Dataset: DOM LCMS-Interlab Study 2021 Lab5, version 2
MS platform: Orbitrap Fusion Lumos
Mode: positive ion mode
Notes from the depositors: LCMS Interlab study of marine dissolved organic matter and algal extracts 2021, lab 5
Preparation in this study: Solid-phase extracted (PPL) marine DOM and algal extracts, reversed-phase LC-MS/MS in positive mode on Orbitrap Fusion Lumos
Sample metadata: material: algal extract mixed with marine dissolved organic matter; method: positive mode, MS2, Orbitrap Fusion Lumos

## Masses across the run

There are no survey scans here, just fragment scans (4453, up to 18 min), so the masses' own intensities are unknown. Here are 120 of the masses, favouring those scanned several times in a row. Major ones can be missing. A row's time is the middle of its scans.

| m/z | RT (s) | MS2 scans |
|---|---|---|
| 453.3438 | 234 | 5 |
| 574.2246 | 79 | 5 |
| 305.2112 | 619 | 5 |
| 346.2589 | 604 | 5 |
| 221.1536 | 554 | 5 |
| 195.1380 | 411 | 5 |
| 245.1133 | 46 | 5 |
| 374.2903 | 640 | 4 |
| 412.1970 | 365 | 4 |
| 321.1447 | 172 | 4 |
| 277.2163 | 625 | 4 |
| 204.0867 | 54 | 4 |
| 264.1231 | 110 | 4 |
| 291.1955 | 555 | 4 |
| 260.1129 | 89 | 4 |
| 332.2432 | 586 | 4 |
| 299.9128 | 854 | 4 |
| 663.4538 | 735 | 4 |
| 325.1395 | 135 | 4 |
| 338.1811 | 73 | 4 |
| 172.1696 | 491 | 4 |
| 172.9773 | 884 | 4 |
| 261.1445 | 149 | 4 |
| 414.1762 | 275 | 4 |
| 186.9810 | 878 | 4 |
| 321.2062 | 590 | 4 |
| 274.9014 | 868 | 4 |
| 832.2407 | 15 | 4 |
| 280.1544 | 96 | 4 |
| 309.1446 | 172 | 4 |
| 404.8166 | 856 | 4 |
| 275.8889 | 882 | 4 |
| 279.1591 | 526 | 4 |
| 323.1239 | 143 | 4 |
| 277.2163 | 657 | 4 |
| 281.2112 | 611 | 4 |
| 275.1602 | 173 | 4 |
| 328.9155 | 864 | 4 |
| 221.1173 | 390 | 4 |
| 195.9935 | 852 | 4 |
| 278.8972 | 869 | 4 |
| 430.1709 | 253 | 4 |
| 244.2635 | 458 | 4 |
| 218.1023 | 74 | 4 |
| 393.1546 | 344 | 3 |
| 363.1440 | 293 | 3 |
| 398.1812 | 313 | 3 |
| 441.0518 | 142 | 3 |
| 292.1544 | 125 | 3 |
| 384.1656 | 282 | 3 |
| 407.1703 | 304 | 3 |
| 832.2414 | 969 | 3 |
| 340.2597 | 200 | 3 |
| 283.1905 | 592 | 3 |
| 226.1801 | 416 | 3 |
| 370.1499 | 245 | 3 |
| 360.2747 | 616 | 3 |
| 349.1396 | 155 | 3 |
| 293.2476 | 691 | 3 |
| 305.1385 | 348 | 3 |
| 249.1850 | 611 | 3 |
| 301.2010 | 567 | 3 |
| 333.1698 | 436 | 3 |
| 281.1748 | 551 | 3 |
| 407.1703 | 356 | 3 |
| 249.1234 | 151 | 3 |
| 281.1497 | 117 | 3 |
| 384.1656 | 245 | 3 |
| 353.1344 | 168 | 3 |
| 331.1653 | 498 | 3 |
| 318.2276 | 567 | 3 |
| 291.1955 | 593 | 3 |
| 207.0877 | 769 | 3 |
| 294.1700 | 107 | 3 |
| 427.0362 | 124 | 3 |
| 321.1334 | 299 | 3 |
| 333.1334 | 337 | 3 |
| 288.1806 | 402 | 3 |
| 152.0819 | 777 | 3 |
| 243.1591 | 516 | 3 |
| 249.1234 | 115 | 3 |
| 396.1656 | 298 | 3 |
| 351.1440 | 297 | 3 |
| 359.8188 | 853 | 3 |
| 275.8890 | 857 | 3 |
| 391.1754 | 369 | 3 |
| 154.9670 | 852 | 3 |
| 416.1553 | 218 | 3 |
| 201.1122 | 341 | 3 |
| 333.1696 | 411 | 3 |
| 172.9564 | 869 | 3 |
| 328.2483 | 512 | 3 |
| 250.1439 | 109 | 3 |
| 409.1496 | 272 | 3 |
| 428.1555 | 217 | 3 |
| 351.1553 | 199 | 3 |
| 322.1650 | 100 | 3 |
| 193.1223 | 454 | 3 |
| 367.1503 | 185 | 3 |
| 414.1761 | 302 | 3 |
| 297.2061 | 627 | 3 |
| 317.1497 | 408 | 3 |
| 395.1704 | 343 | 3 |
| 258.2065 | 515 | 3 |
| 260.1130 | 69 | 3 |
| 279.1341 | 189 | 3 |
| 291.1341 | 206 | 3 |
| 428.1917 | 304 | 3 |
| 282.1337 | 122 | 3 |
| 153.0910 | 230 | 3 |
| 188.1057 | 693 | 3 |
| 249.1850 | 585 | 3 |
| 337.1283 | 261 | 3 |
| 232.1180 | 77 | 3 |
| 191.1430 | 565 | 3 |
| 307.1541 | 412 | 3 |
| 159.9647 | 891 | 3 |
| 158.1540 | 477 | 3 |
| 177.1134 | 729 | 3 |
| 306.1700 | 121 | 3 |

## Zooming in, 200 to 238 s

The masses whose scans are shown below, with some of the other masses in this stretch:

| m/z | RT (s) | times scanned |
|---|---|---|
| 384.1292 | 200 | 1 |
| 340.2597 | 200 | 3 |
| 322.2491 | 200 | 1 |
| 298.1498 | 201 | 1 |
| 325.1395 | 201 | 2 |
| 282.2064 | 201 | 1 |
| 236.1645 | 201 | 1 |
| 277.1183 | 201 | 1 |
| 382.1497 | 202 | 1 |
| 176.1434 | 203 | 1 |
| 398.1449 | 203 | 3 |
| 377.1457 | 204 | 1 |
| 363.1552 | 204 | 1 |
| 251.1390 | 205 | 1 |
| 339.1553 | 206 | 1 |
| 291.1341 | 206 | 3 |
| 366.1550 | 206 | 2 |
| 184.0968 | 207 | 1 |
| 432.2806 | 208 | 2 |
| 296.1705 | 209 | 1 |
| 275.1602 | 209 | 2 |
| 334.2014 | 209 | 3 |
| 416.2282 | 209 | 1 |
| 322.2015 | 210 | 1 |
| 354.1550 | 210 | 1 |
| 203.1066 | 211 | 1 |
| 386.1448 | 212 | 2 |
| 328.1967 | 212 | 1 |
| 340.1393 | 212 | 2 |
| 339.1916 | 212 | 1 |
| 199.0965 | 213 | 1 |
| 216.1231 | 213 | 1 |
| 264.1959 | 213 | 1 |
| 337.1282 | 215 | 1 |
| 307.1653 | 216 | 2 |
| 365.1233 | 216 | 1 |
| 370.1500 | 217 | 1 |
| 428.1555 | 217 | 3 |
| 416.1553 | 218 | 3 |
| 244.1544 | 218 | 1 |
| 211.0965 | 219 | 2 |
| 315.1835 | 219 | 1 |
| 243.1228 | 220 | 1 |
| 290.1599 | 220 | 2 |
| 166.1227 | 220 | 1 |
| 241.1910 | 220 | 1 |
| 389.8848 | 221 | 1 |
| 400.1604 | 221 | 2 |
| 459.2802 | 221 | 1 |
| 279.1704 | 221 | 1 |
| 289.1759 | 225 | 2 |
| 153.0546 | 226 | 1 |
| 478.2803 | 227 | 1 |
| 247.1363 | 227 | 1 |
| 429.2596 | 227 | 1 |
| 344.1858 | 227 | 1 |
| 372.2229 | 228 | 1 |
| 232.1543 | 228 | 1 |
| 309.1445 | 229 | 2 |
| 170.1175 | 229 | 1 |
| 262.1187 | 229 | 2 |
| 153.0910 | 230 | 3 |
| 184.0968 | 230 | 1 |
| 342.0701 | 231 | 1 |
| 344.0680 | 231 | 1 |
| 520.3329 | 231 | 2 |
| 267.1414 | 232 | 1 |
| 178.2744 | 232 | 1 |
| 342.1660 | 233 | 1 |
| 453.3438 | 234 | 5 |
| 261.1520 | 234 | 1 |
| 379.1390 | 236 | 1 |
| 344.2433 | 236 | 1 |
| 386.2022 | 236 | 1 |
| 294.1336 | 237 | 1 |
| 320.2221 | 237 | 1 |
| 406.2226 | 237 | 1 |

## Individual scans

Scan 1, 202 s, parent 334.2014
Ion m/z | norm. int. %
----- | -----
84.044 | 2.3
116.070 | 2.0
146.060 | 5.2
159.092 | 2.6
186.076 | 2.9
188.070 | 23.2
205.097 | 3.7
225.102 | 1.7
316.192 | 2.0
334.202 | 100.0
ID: Ion C19H28NO4+, likely [M+H]+ of C19H27NO4; structure open. Confidence 0.75.
Peak assignments: 334.202 C19H28NO4+ precursor; 188.070 C11H10NO2+; 186.076 C8H12NO4+; 146.060 C9H8NO+; 116.070 C5H10NO2+; 84.044 C4H6NO+

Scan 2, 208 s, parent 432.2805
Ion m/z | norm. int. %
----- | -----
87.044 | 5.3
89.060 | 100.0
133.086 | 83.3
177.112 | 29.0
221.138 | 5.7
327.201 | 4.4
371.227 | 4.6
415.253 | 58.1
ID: Likely Nonaethylene glycol, OCCOCCOCCOCCOCCOCCOCCOCCOCCO (C18H38O10, [M+NH4]+). Confidence 0.88. Likely class: Organooxygen compounds.
Possible structures for C18H38O10 [M+NH4]+ (probability): Nonaethylene glycol, OCCOCCOCCOCCOCCOCCOCCOCCOCCO 88%; something else 12%
Peak assignments: 415.253 C18H39O10+ loss of NH3; 371.227 C16H35O9+ (*OCCOCCOCCOCCOCCOCCOCCOCCO); 327.201 C14H31O8+ (*OCCOCCOCCOCCOCCOCCOCCO); 221.138 C10H21O5+ (*CCOCCOCCOCCOCCO); 177.112 C8H17O4+ (*CCOCCOCCOCCO); 133.086 C6H13O3+ (*CCOCCOCCO); 89.060 C4H9O2+ (*CCOCCO); 87.044 C4H7O2+

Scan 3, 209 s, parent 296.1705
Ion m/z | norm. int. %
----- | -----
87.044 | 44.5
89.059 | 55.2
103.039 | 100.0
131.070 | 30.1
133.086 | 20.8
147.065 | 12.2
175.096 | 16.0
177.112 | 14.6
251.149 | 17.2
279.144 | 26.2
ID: Tentatively 1,4,7,10,13,16-hexaoxacyclooctadecan-2-one, O=C1COCCOCCOCCOCCOCCO1 (C12H22O7, [M+NH4]+). Confidence 0.65.
Possible structures for C12H22O7 [M+NH4]+ (probability): 1,4,7,10,13,16-hexaoxacyclooctadecan-2-one, O=C1COCCOCCOCCOCCOCCO1 65%; something else 35%
Peak assignments: 279.144 C12H23O7+ loss of NH3; 251.149 C11H23O6+ loss of CH3NO; 177.112 C8H17O4+; 175.096 C8H15O4+; 147.065 C6H11O4+; 133.086 C6H13O3+; 131.070 C6H11O3+; 103.039 C4H7O3+; 89.059 C4H9O2+; 87.044 C4H7O2+

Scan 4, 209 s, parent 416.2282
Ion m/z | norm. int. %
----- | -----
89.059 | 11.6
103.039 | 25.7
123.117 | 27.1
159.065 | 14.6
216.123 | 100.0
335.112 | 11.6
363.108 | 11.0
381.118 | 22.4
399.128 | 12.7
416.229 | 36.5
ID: Candidate ion formulas, none certain: C20H34NO8+ 0.18. Fragments with one fitting formula: 159.065 C7H11O4+, 123.117 C9H15+, 103.039 C4H7O3+, 89.059 C4H9O2+.

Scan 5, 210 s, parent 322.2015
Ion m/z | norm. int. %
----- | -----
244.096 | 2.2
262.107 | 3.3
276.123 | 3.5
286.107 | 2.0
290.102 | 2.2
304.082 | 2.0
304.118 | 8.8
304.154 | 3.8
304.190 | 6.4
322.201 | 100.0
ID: Tentative composition C18H28NO4+. This spectrum alone may not be enough to confirm it.

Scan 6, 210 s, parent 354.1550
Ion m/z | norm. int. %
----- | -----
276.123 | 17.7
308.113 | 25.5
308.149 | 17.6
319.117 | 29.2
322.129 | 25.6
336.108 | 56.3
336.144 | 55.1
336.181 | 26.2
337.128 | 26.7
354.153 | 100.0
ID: Tentative composition C17H24NO7+. Confidence 0.72.
Peak assignments: 354.153 C17H24NO7+ precursor; 337.128 C17H21O7+ loss of NH3; 336.144 C17H22NO6+ loss of H2O; 322.129 C16H20NO6+ loss of CH4O; 319.117 C17H19O6+ loss of H2O + NH3; 308.149 C16H22NO5+ loss of CH2O2; 308.113 C15H18NO6+ loss of C2H6O; 276.123 C15H18NO4+ loss of C2H6O3

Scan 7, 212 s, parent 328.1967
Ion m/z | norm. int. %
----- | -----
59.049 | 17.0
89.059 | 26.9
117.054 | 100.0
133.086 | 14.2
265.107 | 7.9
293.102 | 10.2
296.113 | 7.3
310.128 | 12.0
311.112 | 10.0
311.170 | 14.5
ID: [M+NH4]+ of C13H26O8; a weak lead is COC(=O)COCCOCCOCCOCCOCCO or something close to it. Confidence 0.52.
Possible structures for C13H26O8 [M+NH4]+ (probability): COC(=O)COCCOCCOCCOCCOCCO 24%; something else 76%
Peak assignments: 311.170 C13H27O8+ loss of NH3; 133.086 C6H13O3+; 117.054 C5H9O3+; 89.059 C4H9O2+; 59.049 C3H7O+

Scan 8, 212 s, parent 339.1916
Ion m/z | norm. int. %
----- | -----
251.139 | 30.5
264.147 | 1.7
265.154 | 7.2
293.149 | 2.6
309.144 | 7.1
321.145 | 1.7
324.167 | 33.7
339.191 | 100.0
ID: Tentative composition C17H27N2O5+. Confidence 0.79.
Peak assignments: 339.191 C17H27N2O5+ precursor; 324.167 C16H24N2O5+•; 309.144 C15H21N2O5+ loss of C2H6; 293.149 C15H21N2O4+ loss of C2H6O; 265.154 C14H21N2O3+ loss of C3H6O2; 251.139 C13H19N2O3+ loss of C4H8O2

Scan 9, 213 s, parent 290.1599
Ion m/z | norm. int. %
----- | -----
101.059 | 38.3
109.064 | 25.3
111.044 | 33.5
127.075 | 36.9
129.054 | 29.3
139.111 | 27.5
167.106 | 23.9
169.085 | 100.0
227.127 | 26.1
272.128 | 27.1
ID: Tentative composition C13H24NO6+. Confidence 0.83.
Peak assignments: 227.127 C12H19O4+ loss of CH5NO2; 169.085 C9H13O3+; 167.106 C10H15O2+; 139.111 C9H15O+; 129.054 C6H9O3+; 127.075 C7H11O2+; 111.044 C6H7O2+; 109.064 C7H9O+; 101.059 C5H9O2+

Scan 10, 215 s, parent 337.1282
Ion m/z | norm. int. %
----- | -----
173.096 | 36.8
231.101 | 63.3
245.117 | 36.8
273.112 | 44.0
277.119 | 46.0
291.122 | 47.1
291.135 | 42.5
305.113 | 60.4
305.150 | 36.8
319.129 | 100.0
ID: Tentative composition C17H21O7+. Confidence 0.67.
Peak assignments: 291.122 C16H19O5+ loss of CH2O2; 273.112 C16H17O4+ loss of CH2O2 + H2O; 245.117 C15H17O3+ loss of C2H4O4; 231.101 C14H15O3+; 173.096 C12H13O+

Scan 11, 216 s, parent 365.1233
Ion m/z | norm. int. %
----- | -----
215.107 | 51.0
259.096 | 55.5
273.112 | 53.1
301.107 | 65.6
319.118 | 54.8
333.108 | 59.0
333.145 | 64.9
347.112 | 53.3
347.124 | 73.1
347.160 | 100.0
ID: Ion C18H21O8+, likely [M+H]+ of C18H20O8; structure open. Confidence 0.82.
Peak assignments: 347.112 C18H19O7+ loss of H2O; 319.118 C17H19O6+ loss of CH2O2; 301.107 C17H17O5+ loss of CH2O2 + H2O; 273.112 C16H17O4+ loss of C2H4O4; 259.096 C15H15O4+; 215.107 C14H15O2+

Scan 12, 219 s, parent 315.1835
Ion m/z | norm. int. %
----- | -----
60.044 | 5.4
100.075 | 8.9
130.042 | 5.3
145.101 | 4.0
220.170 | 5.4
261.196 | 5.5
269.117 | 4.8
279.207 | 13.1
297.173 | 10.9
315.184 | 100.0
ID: Neutral losses: H2O to 297.173, HCl to 279.207. Fragments with one fitting formula: 145.101 C11H13+, 100.075 C5H10NO+, 60.044 C2H6NO+.

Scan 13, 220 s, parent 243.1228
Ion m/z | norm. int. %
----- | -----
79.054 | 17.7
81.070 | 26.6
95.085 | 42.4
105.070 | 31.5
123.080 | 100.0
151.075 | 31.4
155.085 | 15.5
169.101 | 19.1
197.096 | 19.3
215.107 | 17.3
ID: Neutral losses: C6H10O5 to 81.070. Fragments with one fitting formula: 151.075 C9H11O2+, 123.080 C8H11O+, 105.070 C8H9+, 95.085 C7H11+, 81.070 C6H9+, 79.054 C6H7+.

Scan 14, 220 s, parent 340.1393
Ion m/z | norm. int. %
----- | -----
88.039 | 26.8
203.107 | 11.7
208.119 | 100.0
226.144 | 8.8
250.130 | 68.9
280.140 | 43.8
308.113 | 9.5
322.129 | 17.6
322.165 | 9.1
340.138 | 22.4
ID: Ion C16H22NO7+, likely [M+H]+ of C16H21NO7; structure open.

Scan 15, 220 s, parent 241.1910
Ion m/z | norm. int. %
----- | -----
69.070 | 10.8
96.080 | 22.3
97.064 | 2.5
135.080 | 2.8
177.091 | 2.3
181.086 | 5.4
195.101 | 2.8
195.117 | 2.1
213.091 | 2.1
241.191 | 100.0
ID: Tentative composition C13H25N2O2+. Confidence 0.75.
Peak assignments: 241.191 C13H25N2O2+ precursor; 97.064 C6H9O+; 96.080 C6H10N+; 69.070 C5H9+

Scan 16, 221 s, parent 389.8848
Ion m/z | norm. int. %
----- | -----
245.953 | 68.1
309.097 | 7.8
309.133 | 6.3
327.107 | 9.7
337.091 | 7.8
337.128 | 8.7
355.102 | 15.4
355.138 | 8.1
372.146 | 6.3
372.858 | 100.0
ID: Neutral losses: NH3 to 372.858.

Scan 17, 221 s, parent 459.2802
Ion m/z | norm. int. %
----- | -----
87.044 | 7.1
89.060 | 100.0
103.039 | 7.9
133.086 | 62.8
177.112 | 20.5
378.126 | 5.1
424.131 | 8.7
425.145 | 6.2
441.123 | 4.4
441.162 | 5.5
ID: Likely decaethylene glycol, OCCOCCOCCOCCOCCOCCOCCOCCOCCOCCO (C20H42O11, [M+H]+). Confidence 0.86. Likely class: Organooxygen compounds.
Possible structures for C20H42O11 [M+H]+ (probability): decaethylene glycol, OCCOCCOCCOCCOCCOCCOCCOCCOCCOCCO 86%; something else 14%
Peak assignments: 177.112 C8H17O4+ (*CCOCCOCCOCCO); 133.086 C6H13O3+ (*CCOCCOCCO); 103.039 C4H7O3+; 89.060 C4H9O2+ (*CCOCCO); 87.044 C4H7O2+

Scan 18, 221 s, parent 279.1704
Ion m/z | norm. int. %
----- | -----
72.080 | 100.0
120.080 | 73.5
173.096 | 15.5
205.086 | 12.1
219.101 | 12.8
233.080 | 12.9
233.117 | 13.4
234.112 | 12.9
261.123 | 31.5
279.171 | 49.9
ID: Ion C15H23N2O3+, likely [M+H]+ of C15H22N2O3; structure open. Confidence 0.90.
Peak assignments: 279.171 C15H23N2O3+ precursor; 234.112 C13H16NO3+ loss of C2H7N; 233.117 C14H17O3+ loss of CH6N2; 219.101 C13H15O3+ loss of C2H8N2; 205.086 C12H13O3+ loss of C3H10N2; 173.096 C12H13O+; 120.080 C8H10N+; 72.080 C4H10N+

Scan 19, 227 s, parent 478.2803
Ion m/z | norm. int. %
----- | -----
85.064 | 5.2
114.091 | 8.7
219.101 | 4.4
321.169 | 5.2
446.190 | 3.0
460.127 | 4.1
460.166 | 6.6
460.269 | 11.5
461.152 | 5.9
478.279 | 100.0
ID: Neutral losses: H2O to 460.269. Fragments with one fitting formula: 114.091 C6H12NO+, 85.064 C5H9O+.

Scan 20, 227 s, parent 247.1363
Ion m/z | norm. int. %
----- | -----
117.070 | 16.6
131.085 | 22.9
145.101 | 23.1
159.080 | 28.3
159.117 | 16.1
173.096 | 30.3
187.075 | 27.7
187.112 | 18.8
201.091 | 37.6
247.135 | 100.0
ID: Unassigned.

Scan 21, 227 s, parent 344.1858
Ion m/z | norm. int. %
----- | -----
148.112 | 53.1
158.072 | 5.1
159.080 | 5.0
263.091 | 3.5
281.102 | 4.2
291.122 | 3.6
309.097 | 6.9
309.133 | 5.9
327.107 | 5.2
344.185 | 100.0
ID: Tentative composition C20H26NO4+. Confidence 0.85.
Peak assignments: 344.185 C20H26NO4+ precursor; 159.080 C11H11O+; 148.112 C10H14N+

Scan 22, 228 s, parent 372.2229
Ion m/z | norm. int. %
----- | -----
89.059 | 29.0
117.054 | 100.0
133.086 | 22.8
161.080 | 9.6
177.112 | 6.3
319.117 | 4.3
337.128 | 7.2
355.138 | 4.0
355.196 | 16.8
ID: Likely COC(=O)COCCOCCOCCOCCOCCOCCO (C15H30O9, [M+NH4]+). Confidence 0.72. Likely class: Carboxylic acids and derivatives.
Possible structures for C15H30O9 [M+NH4]+ (probability): COC(=O)COCCOCCOCCOCCOCCOCCO 72%; O=C(O)CCOCCOCCOCCOCCOCCOCCO 5%; something else 23%
Peak assignments: 355.196 C15H31O9+ loss of NH3; 177.112 C8H17O4+ (*CCOCCOCCOCCO); 161.080 C7H13O4+; 133.086 C6H13O3+ (*CCOCCOCCO); 117.054 C5H9O3+; 89.059 C4H9O2+ (*CCOCCO)

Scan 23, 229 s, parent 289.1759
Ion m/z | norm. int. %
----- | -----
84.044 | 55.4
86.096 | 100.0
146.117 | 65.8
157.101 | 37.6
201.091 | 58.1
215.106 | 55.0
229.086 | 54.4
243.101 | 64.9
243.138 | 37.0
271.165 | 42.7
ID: Ion C13H25N2O5+, likely [M+H]+ of C13H24N2O5; structure open.

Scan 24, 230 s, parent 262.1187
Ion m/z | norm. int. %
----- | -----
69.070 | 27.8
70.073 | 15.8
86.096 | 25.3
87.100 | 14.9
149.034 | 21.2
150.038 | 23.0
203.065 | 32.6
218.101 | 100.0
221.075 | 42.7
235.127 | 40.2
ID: Ion formula C13H16N3O3+; adduct and structure open. Some main peaks are unassigned, so the spectrum may be mixed.

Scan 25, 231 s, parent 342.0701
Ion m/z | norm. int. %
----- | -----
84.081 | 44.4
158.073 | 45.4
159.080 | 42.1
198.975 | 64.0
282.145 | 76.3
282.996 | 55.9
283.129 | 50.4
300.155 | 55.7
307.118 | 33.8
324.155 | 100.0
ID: Neutral losses: C3H9N to 282.996. Fragments with one fitting formula: 84.081 C5H10N+. Commonly read as 84.081 (lysine or pipecolate immonium), though other structures fit.

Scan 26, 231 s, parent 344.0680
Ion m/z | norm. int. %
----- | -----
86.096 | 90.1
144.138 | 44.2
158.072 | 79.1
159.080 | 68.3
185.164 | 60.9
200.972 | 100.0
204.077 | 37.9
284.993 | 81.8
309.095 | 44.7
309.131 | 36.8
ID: Reads as metal adduct ion. Confidence 0.54.

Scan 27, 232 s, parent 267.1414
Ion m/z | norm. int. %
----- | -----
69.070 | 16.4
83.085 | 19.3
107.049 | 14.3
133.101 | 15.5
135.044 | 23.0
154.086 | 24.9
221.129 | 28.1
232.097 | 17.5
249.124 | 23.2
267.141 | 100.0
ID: Fragments with one fitting formula: 154.086 C8H12NO2+, 133.101 C10H13+, 107.049 C7H7O+, 83.085 C6H11+, 69.070 C5H9+.

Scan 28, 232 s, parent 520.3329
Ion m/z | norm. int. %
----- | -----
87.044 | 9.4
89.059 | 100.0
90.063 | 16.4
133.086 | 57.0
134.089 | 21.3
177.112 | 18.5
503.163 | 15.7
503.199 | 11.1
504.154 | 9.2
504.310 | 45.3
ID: Likely undecaethylene glycol, OCCOCCOCCOCCOCCOCCOCCOCCOCCOCCOCCO (C22H46O12, [M+NH4]+). Confidence 0.83.
Possible structures for C22H46O12 [M+NH4]+ (probability): undecaethylene glycol, OCCOCCOCCOCCOCCOCCOCCOCCOCCOCCOCCO 83%; CCOC(O)COCCOCCOCCOCCOCCOCCOCCOCCOCCO 5%; something else 12%
Peak assignments: 177.112 C8H17O4+ (*CCOCCOCCOCCO); 133.086 C6H13O3+ (*CCOCCOCCO); 89.059 C4H9O2+ (*CCOCCO); 87.044 C4H7O2+

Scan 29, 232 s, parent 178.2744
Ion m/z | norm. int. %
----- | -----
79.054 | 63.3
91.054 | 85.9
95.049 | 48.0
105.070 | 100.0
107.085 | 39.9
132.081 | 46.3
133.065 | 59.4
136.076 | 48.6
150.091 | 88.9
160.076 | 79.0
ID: No annotation.

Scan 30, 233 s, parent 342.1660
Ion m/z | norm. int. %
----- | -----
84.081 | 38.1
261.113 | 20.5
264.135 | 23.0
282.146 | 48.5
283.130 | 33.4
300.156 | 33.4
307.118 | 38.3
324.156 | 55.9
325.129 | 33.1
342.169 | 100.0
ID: Fragments with one fitting formula: 84.081 C5H10N+. Commonly read as 84.081 (lysine or pipecolate immonium), though other structures fit.

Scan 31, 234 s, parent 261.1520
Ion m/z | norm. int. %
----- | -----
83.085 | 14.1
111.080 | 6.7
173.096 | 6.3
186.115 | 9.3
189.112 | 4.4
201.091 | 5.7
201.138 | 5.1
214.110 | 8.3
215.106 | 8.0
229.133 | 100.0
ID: Fragments with one fitting formula: 111.080 C7H11O+, 83.085 C6H11+.

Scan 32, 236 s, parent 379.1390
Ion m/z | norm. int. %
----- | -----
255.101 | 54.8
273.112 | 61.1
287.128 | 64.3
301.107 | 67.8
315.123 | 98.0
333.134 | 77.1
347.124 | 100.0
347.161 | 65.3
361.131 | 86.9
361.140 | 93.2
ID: Ion C19H23O8+, likely [M+H]+ of C19H22O8; structure open. Confidence 0.86.
Peak assignments: 333.134 C18H21O6+ loss of CH2O2; 315.123 C18H19O5+ loss of CH2O2 + H2O; 301.107 C17H17O5+ loss of C2H6O3; 287.128 C17H19O4+ loss of C2H4O4; 273.112 C16H17O4+; 255.101 C16H15O3+

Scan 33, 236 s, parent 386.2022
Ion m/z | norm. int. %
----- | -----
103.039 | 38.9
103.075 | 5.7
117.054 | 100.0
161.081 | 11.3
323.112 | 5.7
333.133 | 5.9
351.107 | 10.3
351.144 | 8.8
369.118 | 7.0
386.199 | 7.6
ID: [M+NH4]+ of C15H28O10; a weak lead is COC(=O)COCCOCCOCCOCCOCCOCC(=O)O or something close to it. Confidence 0.51.
Possible structures for C15H28O10 [M+NH4]+ (probability): COC(=O)COCCOCCOCCOCCOCCOCC(=O)O 27%; something else 73%
Peak assignments: 386.199 C15H32NO10+ precursor; 161.081 C7H13O4+; 117.054 C5H9O3+; 103.075 C5H11O2+; 103.039 C4H7O3+

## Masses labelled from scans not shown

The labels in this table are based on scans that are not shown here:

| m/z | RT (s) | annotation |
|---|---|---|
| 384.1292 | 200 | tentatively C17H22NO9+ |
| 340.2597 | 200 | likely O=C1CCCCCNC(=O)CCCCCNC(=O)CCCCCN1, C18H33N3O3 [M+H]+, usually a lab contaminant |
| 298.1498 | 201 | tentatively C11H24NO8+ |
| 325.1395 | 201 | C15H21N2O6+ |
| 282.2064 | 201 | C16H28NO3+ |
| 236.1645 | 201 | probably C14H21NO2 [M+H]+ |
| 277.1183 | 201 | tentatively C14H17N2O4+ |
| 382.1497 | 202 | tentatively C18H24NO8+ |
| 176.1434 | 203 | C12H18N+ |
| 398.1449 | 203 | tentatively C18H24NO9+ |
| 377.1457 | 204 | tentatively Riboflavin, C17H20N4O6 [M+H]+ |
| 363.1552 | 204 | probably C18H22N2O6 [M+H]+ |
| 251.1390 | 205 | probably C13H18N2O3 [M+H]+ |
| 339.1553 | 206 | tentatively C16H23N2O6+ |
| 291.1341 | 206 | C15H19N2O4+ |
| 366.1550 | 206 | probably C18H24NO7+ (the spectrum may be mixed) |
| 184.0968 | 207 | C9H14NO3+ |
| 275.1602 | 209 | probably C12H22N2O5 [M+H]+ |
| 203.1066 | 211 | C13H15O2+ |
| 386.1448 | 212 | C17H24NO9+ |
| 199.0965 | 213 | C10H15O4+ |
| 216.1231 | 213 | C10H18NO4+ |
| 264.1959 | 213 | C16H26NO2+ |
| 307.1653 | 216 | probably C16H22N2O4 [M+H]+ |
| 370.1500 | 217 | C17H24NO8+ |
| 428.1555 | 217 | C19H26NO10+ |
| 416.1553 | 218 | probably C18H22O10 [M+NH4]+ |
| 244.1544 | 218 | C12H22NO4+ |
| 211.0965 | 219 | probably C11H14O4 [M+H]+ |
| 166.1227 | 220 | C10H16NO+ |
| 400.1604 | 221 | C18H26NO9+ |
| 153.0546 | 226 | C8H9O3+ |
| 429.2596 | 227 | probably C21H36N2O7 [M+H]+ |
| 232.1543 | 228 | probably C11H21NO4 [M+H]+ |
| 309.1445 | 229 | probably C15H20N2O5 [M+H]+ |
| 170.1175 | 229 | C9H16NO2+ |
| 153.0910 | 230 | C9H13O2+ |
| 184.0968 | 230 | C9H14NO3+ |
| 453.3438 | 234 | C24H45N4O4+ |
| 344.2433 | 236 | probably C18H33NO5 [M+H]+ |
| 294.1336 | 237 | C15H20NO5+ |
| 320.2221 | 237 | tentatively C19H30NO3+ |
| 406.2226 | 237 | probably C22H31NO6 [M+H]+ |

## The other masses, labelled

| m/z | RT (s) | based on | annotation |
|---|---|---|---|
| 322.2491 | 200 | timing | probably [M+H-H2O]+ of the molecule that gives 340.2597 (likely O=C1CCCCCNC(=O)CCCCCNC(=O)CCCCCN1), usually a lab contaminant |
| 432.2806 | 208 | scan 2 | likely Nonaethylene glycol, C18H38O10 [M+NH4]+, usually a lab contaminant |
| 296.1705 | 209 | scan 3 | tentatively 1,4,7,10,13,16-hexaoxacyclooctadecan-2-one, C12H22O7 [M+NH4]+, usually a lab contaminant |
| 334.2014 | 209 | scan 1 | probably C19H27NO4 [M+H]+ |
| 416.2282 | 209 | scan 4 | no label |
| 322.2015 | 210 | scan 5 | tentatively C18H28NO4+ |
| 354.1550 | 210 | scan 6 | tentatively C17H24NO7+ |
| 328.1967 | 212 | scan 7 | tentatively COC(=O)COCCOCCOCCOCCOCCO or an isomer, C13H26O8 [M+NH4]+, usually a lab contaminant |
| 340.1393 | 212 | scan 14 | probably C16H21NO7 [M+H]+ |
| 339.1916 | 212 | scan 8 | tentatively C17H27N2O5+ |
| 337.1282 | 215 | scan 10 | tentatively C17H21O7+ |
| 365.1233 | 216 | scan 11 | probably C18H20O8 [M+H]+ |
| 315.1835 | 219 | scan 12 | no label |
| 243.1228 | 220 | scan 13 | no label |
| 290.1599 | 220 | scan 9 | tentatively C13H24NO6+ |
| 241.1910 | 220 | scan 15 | tentatively C13H25N2O2+ |
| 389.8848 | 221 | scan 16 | no label |
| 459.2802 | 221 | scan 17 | likely decaethylene glycol, C20H42O11 [M+H]+, usually a lab contaminant |
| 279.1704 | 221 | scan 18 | probably C15H22N2O3 [M+H]+ |
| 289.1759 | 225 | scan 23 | probably C13H24N2O5 [M+H]+ |
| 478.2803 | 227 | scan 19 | no label |
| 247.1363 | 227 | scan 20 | no label |
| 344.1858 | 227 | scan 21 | tentatively C20H26NO4+ |
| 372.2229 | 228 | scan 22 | likely COC(=O)COCCOCCOCCOCCOCCOCCO, C15H30O9 [M+NH4]+, usually a lab contaminant |
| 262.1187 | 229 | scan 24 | probably C13H16N3O3+ (the spectrum may be mixed) |
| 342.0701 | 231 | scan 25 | no label |
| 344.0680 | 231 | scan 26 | probably a metal adduct ion |
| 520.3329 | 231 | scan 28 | likely undecaethylene glycol, C22H46O12 [M+NH4]+, usually a lab contaminant |
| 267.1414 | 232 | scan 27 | no label |
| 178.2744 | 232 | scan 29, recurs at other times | no label (perhaps background, or a peak's tail) |
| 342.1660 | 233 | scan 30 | no label |
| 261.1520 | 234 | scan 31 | no label |
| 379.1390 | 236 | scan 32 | probably C19H22O8 [M+H]+ |
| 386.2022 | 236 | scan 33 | tentatively COC(=O)COCCOCCOCCOCCOCCOCC(=O)O or an isomer, C15H28O10 [M+NH4]+, usually a lab contaminant |

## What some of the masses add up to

- At 200 s, 2 masses probably come from one molecule, likely O=C1CCCCCNC(=O)CCCCCNC(=O)CCCCCN1 (C18H33N3O3), usually a lab contaminant: 340.2597 [M+H]+ and 322.2491 [M+H-H2O]+.